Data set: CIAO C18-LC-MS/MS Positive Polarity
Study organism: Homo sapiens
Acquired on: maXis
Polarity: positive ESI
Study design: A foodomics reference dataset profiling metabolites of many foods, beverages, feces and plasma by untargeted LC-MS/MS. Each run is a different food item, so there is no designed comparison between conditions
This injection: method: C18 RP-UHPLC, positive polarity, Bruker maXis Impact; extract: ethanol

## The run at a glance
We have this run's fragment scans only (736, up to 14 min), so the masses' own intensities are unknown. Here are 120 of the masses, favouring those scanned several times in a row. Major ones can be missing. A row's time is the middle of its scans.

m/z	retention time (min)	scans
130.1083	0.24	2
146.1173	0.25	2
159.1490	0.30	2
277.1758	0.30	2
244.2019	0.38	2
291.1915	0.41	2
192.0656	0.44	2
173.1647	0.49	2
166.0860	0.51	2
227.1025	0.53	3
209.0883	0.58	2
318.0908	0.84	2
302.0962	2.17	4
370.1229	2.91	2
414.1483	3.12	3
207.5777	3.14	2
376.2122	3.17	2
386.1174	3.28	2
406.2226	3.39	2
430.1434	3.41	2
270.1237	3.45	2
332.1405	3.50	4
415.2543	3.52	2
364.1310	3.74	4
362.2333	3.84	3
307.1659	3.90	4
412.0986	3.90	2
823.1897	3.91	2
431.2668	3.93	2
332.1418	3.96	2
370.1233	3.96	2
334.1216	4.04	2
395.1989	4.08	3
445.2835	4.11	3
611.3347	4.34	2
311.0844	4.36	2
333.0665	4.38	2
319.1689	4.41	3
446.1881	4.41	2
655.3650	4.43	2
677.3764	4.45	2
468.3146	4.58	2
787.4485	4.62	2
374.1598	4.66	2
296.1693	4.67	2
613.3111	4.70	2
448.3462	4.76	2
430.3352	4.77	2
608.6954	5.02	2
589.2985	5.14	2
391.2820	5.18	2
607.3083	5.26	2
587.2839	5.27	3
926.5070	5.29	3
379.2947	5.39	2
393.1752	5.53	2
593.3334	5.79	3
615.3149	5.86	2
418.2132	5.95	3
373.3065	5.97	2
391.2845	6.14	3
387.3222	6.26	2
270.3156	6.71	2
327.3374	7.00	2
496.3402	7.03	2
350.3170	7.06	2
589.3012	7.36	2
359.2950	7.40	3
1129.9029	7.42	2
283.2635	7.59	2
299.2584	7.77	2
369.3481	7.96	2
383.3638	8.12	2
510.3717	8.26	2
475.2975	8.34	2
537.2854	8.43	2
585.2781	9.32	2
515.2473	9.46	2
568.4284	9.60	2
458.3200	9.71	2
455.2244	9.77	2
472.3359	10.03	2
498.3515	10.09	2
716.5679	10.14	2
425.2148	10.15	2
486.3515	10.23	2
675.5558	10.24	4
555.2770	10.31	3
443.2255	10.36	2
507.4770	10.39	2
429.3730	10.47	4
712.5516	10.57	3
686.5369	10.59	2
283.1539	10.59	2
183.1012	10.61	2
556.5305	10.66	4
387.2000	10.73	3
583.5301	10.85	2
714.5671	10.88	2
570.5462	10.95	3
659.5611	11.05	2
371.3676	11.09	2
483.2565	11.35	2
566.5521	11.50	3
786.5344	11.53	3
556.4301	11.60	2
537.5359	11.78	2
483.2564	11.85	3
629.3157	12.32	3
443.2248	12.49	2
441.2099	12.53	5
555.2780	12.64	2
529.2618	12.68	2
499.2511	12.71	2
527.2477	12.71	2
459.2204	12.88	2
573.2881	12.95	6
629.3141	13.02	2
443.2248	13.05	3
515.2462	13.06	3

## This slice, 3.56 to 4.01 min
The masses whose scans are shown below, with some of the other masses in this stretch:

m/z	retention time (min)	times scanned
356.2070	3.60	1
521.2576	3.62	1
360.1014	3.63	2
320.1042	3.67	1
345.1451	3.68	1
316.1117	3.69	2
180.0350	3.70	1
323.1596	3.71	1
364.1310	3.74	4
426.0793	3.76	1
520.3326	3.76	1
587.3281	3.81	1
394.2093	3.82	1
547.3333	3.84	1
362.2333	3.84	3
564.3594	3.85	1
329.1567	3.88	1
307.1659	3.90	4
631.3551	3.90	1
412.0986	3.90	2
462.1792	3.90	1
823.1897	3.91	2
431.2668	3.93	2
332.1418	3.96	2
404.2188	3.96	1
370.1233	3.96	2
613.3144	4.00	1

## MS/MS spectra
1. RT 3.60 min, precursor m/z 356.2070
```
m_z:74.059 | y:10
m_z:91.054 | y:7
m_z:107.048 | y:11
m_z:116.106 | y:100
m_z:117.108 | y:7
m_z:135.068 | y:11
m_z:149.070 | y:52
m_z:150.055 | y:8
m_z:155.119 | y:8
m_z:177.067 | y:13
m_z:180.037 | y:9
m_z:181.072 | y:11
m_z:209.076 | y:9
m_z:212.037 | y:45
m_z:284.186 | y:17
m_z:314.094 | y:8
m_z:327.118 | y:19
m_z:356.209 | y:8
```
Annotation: Best ion formula, uncertain: C18H30NO6+.

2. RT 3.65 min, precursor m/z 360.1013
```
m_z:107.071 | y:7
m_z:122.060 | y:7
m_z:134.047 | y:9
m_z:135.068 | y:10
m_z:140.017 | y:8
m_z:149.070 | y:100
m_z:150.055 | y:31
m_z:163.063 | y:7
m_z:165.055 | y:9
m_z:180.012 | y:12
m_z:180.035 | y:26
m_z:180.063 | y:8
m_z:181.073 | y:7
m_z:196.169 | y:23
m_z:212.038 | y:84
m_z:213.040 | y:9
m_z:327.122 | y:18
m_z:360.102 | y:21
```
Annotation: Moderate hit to Omeprazole sulfide 5-carboxylic acid, COc1ccc2[nH]c(SCc3ncc(C(=O)O)c(OC)c3C)nc2c1; C17H17N3O4S as [M+H]+. The formula is firmer than the structure.
Peaks:
- 360.102 C17H18N3O4S+ (precursor)
- 327.122 C17H17N3O4+•
- 212.038 C9H10NO3S+
- 180.035 C8H8N2OS+•
- 150.055 C8H8NO2+
- 149.070 C8H9N2O+
- 122.060 C7H8NO+

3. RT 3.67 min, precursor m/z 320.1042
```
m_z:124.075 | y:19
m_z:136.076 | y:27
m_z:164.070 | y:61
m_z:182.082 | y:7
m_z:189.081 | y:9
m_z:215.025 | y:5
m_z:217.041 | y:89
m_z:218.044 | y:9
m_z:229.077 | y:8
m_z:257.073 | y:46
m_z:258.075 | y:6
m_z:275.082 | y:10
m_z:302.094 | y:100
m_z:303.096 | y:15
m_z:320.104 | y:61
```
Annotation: Tentatively NC(=O)CNc1cc2c(cc1F)c(=O)c(C(=O)O)cn2C1CC1 (C15H14FN3O4, [M+H]+). Class: Quinolines and derivatives.
Possible structures for C15H14FN3O4 [M+H]+ (probability):
- 0.56 NC(=O)CNc1cc2c(cc1F)c(=O)c(C(=O)O)cn2C1CC1
- 0.44 something else
Peaks:
- 320.104 C15H15FN3O4+ (precursor)
- 302.094 C15H13FN3O3+ loss of H2O
- 275.082 C14H12FN2O3+ loss of CH3NO
- 257.073 C14H10FN2O2+ loss of CH5NO2
- 229.077 C13H10FN2O+ loss of C2H5NO3
- 217.041 C11H6FN2O2+
- 189.081 C11H10FN2+
- 164.070 C9H10NO2+
- 124.075 C7H10NO+

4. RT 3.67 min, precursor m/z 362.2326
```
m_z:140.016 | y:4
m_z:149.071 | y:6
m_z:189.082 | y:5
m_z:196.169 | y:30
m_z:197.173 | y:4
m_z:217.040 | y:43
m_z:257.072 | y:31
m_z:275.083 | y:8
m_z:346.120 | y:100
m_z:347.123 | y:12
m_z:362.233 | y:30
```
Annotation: Best ion formula, uncertain: C21H32NO4+. Much of the strong signal is not assigned to this ion.

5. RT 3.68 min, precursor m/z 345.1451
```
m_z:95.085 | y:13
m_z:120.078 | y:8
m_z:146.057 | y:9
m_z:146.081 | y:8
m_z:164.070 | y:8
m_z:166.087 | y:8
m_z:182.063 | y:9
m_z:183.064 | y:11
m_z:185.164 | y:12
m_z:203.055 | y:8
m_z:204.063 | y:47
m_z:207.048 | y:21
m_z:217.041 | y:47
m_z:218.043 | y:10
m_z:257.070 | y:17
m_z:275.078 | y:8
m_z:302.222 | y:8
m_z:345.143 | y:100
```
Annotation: Fragments with one fitting formula: 146.081 C6H12NO3+, 95.085 C7H11+.

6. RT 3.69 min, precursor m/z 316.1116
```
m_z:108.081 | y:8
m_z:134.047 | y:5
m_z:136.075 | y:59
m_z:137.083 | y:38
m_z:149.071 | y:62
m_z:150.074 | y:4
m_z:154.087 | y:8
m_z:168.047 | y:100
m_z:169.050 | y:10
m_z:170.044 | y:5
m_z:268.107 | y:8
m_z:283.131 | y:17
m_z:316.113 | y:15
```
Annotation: Level 2: Omeprazole 4-desmethylthioether | C16H17N3O2S | [M+H]+ | COc1ccc2[nH]c(SCc3[nH]cc(C)c(=O)c3C)nc2c1. (Benzimidazoles).
Peaks:
- 316.113 C16H18N3O2S+ (precursor)
- 283.131 C16H17N3O2+•
- 268.107 C15H14N3O2+ loss of CH4S
- 168.047 C8H10NOS+ from *SCc1[nH]cc(C)c(=O)c1C
- 149.071 C8H9N2O+ from *c1nc2cc(OC)ccc2[nH]1
- 137.083 C8H11NO+•
- 136.075 C8H10NO+ from *Cc1[nH]cc(C)c(=O)c1C
- 108.081 C7H10N+

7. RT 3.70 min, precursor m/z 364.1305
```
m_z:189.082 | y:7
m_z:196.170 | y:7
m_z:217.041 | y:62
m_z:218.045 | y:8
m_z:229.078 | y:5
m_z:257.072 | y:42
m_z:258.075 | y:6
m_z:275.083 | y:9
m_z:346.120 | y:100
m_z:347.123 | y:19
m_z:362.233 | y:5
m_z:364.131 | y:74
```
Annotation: Likely formula C17H18FN3O5 ([M+H]+, ion C17H19FN3O5+).
Peaks:
- 364.131 C17H19FN3O5+ (precursor)
- 346.120 C17H17FN3O4+ loss of H2O
- 275.083 C14H12FN2O3+ loss of C3H7NO2
- 257.072 C14H10FN2O2+
- 217.041 C11H6FN2O2+
- 189.082 C11H10FN2+

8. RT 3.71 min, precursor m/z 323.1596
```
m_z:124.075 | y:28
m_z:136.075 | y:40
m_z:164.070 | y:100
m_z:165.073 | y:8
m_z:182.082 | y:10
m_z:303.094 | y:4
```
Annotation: Best ion formula, uncertain: C16H23N2O5+.
Peaks:
- 164.070 C9H10NO2+
- 136.075 C8H10NO+
- 124.075 C7H10NO+

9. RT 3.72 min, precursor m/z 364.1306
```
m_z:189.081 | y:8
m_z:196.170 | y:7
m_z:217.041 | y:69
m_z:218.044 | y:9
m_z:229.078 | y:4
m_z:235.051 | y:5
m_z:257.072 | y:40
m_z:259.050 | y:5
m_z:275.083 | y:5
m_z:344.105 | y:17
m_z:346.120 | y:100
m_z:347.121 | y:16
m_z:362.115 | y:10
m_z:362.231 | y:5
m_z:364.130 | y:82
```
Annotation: Likely formula C17H18FN3O5 ([M+H]+, ion C17H19FN3O5+).
Peaks:
- 364.130 C17H19FN3O5+ (precursor)
- 346.120 C17H17FN3O4+ loss of H2O
- 275.083 C14H12FN2O3+ loss of C3H7NO2
- 259.050 C13H8FN2O3+
- 257.072 C14H10FN2O2+
- 229.078 C13H10FN2O+
- 217.041 C11H6FN2O2+
- 189.081 C11H10FN2+

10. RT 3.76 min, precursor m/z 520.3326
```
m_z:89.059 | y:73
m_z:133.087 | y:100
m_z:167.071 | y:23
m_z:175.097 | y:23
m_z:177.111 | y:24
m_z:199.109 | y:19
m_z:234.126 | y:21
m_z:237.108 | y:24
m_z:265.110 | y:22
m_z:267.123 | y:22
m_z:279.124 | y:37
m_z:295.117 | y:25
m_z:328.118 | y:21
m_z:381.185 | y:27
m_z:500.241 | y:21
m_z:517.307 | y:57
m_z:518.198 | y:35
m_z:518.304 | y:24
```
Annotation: Best ion formula, uncertain: C22H50NO12+.

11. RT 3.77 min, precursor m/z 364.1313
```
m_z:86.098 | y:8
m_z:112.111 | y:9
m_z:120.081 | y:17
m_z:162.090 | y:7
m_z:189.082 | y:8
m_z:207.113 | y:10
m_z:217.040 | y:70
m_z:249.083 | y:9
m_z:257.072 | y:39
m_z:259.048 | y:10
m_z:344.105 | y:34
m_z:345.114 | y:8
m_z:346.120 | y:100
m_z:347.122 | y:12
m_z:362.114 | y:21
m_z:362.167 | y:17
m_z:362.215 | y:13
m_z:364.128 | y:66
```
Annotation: Best ion formula, uncertain: C19H23ClNO4+.
Peaks:
- 364.128 C19H23ClNO4+ (precursor)
- 346.120 C19H21ClNO3+ loss of H2O
- 257.072 C16H14ClO+
- 217.040 C13H10ClO+
- 120.081 C8H10N+

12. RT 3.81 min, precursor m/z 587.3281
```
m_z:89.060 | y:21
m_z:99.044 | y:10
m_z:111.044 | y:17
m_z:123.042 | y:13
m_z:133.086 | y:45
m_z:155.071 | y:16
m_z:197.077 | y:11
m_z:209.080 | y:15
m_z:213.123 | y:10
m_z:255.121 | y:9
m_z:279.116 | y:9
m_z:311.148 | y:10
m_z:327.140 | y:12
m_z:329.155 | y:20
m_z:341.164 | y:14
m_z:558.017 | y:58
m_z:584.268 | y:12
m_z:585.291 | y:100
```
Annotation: Best ion formula, uncertain: C26H51O14+. This scan alone may not settle the call. Much of the strong signal is not assigned to this ion.

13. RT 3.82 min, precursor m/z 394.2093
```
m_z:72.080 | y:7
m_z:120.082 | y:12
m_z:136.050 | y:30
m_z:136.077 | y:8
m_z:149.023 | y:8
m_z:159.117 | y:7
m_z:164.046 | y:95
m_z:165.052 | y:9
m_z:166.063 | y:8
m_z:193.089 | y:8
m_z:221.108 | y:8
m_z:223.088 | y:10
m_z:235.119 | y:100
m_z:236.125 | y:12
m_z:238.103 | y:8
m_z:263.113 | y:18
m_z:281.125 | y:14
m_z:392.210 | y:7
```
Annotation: Fragments with one fitting formula: 159.117 C12H15+, 72.080 C4H10N+.

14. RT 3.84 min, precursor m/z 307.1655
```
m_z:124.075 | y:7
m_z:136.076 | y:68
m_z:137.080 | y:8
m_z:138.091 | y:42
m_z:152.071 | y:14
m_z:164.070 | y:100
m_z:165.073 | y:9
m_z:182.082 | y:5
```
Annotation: The ion is C16H23N2O4+. This scan alone may not settle the call.
Peaks:
- 164.070 C9H10NO2+
- 152.071 C8H10NO2+
- 138.091 C8H12NO+
- 136.076 C8H10NO+
- 124.075 C7H10NO+

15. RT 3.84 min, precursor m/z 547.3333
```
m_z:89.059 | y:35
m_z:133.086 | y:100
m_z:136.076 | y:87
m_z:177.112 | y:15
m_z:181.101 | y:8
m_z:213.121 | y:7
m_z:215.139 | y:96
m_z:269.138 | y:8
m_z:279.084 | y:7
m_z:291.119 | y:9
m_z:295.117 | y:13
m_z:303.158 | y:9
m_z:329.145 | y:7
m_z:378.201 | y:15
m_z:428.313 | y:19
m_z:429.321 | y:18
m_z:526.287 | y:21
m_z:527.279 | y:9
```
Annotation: The ion is C24H51O13+. This scan alone may not settle the call. Much of the strong signal is not assigned to this ion.

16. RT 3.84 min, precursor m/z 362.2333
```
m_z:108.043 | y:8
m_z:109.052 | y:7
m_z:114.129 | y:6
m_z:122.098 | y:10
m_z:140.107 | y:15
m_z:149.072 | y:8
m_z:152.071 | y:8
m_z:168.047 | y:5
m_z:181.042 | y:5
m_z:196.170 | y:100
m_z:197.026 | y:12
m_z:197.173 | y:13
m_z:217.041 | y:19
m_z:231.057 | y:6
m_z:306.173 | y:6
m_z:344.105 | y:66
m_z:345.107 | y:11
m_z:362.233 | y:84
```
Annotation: Best ion formula, uncertain: C21H32NO4+.

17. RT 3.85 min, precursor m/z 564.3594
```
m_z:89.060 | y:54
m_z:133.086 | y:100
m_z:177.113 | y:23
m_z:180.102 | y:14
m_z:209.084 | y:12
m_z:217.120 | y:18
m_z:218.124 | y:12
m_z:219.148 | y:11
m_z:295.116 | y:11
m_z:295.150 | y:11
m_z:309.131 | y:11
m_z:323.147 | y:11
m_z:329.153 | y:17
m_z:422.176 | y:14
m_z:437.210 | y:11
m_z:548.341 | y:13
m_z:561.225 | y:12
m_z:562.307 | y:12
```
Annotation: Likely dodecaethylene glycol, OCCOCCOCCOCCOCCOCCOCCOCCOCCOCCOCCOCCO (C24H50O13, [M+NH4]+). This scan alone may not settle the call.
Possible structures for C24H50O13 [M+NH4]+ (probability):
- 0.73 dodecaethylene glycol, OCCOCCOCCOCCOCCOCCOCCOCCOCCOCCOCCOCCO
- 0.06 OCCOCCOCCOCCOCCOCCCCOCCOCCOCCOCCOCCOO
- 0.03 COC(COCCOCCOCCOCCOCCOCCOCCOCCOCCOCCO)OC
- 0.18 something else
Peaks:
- 309.131 C16H21O6+
- 295.116 C15H19O6+
- 180.102 C10H14NO2+
- 177.113 C8H17O4+ from *CCOCCOCCOCCO
- 133.086 C6H13O3+ from *CCOCCOCCO
- 89.060 C4H9O2+ from *CCOCCO

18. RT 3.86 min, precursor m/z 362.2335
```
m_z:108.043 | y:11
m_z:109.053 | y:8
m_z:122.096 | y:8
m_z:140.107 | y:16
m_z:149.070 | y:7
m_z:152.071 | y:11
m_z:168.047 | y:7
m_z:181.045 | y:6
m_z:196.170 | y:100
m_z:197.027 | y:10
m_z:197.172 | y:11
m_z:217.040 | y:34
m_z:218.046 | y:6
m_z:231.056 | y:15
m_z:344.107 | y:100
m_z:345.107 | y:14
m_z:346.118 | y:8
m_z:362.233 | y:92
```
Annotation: Best ion formula, uncertain: C21H32NO4+.

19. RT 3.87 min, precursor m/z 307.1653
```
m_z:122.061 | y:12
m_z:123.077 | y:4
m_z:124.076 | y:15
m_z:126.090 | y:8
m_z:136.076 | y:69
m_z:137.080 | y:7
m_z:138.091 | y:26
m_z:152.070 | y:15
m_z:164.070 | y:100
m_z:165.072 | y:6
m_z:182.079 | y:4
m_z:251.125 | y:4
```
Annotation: The ion is C16H23N2O4+. This scan alone may not settle the call.
Peaks:
- 164.070 C9H10NO2+
- 152.070 C8H10NO2+
- 138.091 C8H12NO+
- 136.076 C8H10NO+
- 126.090 C7H12NO+
- 124.076 C7H10NO+
- 122.061 C7H8NO+

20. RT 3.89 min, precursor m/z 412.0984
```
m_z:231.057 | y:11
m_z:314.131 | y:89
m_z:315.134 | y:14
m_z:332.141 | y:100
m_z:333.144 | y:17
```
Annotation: Likely sulfociprofloxacin, O=C(O)c1cn(C2CC2)c2cc(N3CCN(S(=O)(=O)O)CC3)c(F)cc2c1=O (C17H18FN3O6S, [M+H]+). Class: Quinolines and derivatives.
Possible structures for C17H18FN3O6S [M+H]+ (probability):
- 0.77 sulfociprofloxacin, O=C(O)c1cn(C2CC2)c2cc(N3CCN(S(=O)(=O)O)CC3)c(F)cc2c1=O
- 0.23 something else
Peaks:
- 332.141 C17H19FN3O3+ from *N1CCN(c2cc3c(cc2F)c(=O)c(C(=O)O)cn3C2CC2)CC1
- 314.131 C17H17FN3O2+ loss of H2O4S

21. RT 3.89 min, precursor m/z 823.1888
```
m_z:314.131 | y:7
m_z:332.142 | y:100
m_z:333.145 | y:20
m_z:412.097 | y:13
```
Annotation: Appears at about the same time as scan 20, and together they fit one molecule, C17H18FN3O6S, as [M+H]+ there and [2M+H]+ here. The ion is then C34H37F2N6O12S2+.

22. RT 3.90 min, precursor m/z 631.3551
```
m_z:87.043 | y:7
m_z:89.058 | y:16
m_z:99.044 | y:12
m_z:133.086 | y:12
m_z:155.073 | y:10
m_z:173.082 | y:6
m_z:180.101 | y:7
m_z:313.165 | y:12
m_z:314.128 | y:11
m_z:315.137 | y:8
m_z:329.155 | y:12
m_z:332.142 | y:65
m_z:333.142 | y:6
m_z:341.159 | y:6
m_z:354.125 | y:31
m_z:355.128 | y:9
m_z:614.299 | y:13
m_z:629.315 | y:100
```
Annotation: Best ion formula, uncertain: C28H55O15+. This scan alone may not settle the call.

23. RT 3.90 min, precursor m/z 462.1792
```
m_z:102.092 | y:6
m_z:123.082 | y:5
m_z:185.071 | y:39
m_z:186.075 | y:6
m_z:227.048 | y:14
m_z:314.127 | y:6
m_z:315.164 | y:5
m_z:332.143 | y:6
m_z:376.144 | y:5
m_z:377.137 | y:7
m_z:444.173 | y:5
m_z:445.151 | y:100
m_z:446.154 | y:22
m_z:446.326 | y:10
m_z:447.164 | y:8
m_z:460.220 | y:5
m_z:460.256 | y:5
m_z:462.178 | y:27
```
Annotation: Likely formula C24H23N5O5 ([M+H]+, ion C24H24N5O5+). This scan alone may not settle the call.
Possible structures for C24H23N5O5 [M+H]+ (probability):
- 0.08 NC(=O)c1nn(-c2ccc(O)cc2)c2c1CCN(c1ccc(N3CCC(O)CC3=O)cc1)C2=O (in silico)
- 0.03 NC(=O)c1nn(-c2ccc(O)cc2)c2c1CCN(c1ccc(N3CCCC(O)C3=O)cc1)C2=O
- 0.89 something else
Peaks:
- 462.178 C24H24N5O5+ (precursor)
- 445.151 C24H21N4O5+ loss of NH3
- 314.127 C20H16N3O+
- 185.071 C11H9N2O+
- 102.092 C5H12NO+

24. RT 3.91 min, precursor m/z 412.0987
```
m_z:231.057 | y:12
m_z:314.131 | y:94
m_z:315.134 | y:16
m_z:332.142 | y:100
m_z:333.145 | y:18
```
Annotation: The ion is C17H19FN3O6S+.

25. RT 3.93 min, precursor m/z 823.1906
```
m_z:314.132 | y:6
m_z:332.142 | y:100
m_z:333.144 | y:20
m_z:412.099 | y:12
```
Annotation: Comes out with scan 20, and together they fit one molecule, C17H18FN3O6S, as [M+H]+ there and [2M+H]+ here. The ion is then C34H37F2N6O12S2+.

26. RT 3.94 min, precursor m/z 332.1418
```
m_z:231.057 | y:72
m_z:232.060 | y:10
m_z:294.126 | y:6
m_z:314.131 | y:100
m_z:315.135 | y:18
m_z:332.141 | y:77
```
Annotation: Neutral losses: H2O to 314.131. Candidate ion formulas, none certain: C19H23ClNO2+ 0.25; C11H23N3NaO7+ 0.23.

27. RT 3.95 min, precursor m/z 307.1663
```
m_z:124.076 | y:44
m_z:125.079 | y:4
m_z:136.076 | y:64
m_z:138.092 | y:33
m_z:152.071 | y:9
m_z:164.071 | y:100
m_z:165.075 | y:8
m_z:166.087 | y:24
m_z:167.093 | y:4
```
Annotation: The ion is C16H23N2O4+. This scan alone may not settle the call.
Peaks:
- 166.087 C9H12NO2+
- 164.071 C9H10NO2+
- 152.071 C8H10NO2+
- 138.092 C8H12NO+
- 136.076 C8H10NO+
- 124.076 C7H10NO+

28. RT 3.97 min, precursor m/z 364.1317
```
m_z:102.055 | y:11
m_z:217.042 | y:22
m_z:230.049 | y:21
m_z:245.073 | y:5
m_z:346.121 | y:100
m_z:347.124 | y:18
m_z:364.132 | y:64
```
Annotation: Neutral losses: H2O to 346.121. Fragments with one fitting formula: 102.055 C4H8NO2+. Candidate ion formulas, none certain: C19H23ClNO4+ 0.09.

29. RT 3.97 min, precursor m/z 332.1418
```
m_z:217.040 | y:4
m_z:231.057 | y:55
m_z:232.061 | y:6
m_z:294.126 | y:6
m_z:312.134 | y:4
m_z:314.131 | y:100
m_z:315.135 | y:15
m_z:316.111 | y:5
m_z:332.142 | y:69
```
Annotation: Neutral losses: H2O to 314.131. Candidate ion formulas, none certain: C18H23NO3P+ 0.52; C19H23ClNO2+ 0.48. Top candidate: [M+H]+ of C18H22NO3P.

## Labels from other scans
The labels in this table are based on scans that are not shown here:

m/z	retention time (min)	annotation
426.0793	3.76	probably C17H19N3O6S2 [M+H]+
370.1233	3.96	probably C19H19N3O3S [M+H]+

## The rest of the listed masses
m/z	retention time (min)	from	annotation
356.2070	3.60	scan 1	tentatively C18H30NO6+
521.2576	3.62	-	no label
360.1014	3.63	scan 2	tentatively Omeprazole sulfide 5-carboxylic acid or an isomer, C17H17N3O4S [M+H]+
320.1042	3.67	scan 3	tentatively NC(=O)CNc1cc2c(cc1F)c(=O)c(C(=O)O)cn2C1CC1, C15H14FN3O4 [M+H]+
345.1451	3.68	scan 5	no label
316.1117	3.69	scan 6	putatively Omeprazole 4-desmethylthioether, C16H17N3O2S [M+H]+
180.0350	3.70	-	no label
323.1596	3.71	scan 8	tentatively C16H23N2O5+
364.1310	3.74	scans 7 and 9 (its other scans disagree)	probably C17H18FN3O5 [M+H]+
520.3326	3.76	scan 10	tentatively C22H50NO12+
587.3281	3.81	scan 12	tentatively C26H51O14+ (the spectrum may be mixed)
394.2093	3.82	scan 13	no label
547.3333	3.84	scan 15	probably C24H51O13+ (the spectrum may be mixed)
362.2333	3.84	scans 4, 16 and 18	tentatively C21H32NO4+ (the spectrum may be mixed)
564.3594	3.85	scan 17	likely dodecaethylene glycol, C24H50O13 [M+NH4]+, usually a lab contaminant
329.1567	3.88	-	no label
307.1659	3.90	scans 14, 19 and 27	probably C16H23N2O4+
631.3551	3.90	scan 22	tentatively C28H55O15+
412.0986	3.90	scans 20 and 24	likely sulfociprofloxacin, C17H18FN3O6S [M+H]+
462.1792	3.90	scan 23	probably C24H23N5O5 [M+H]+
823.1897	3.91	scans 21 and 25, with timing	probably [2M+H]+ of the molecule that gives 412.0986 (likely sulfociprofloxacin)
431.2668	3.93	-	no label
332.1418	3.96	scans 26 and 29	no label
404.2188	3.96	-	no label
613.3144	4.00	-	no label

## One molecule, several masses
- At 3.90 min, 2 masses probably come from one molecule, likely sulfociprofloxacin (C17H18FN3O6S): 412.0986 [M+H]+ and 823.1897 [2M+H]+.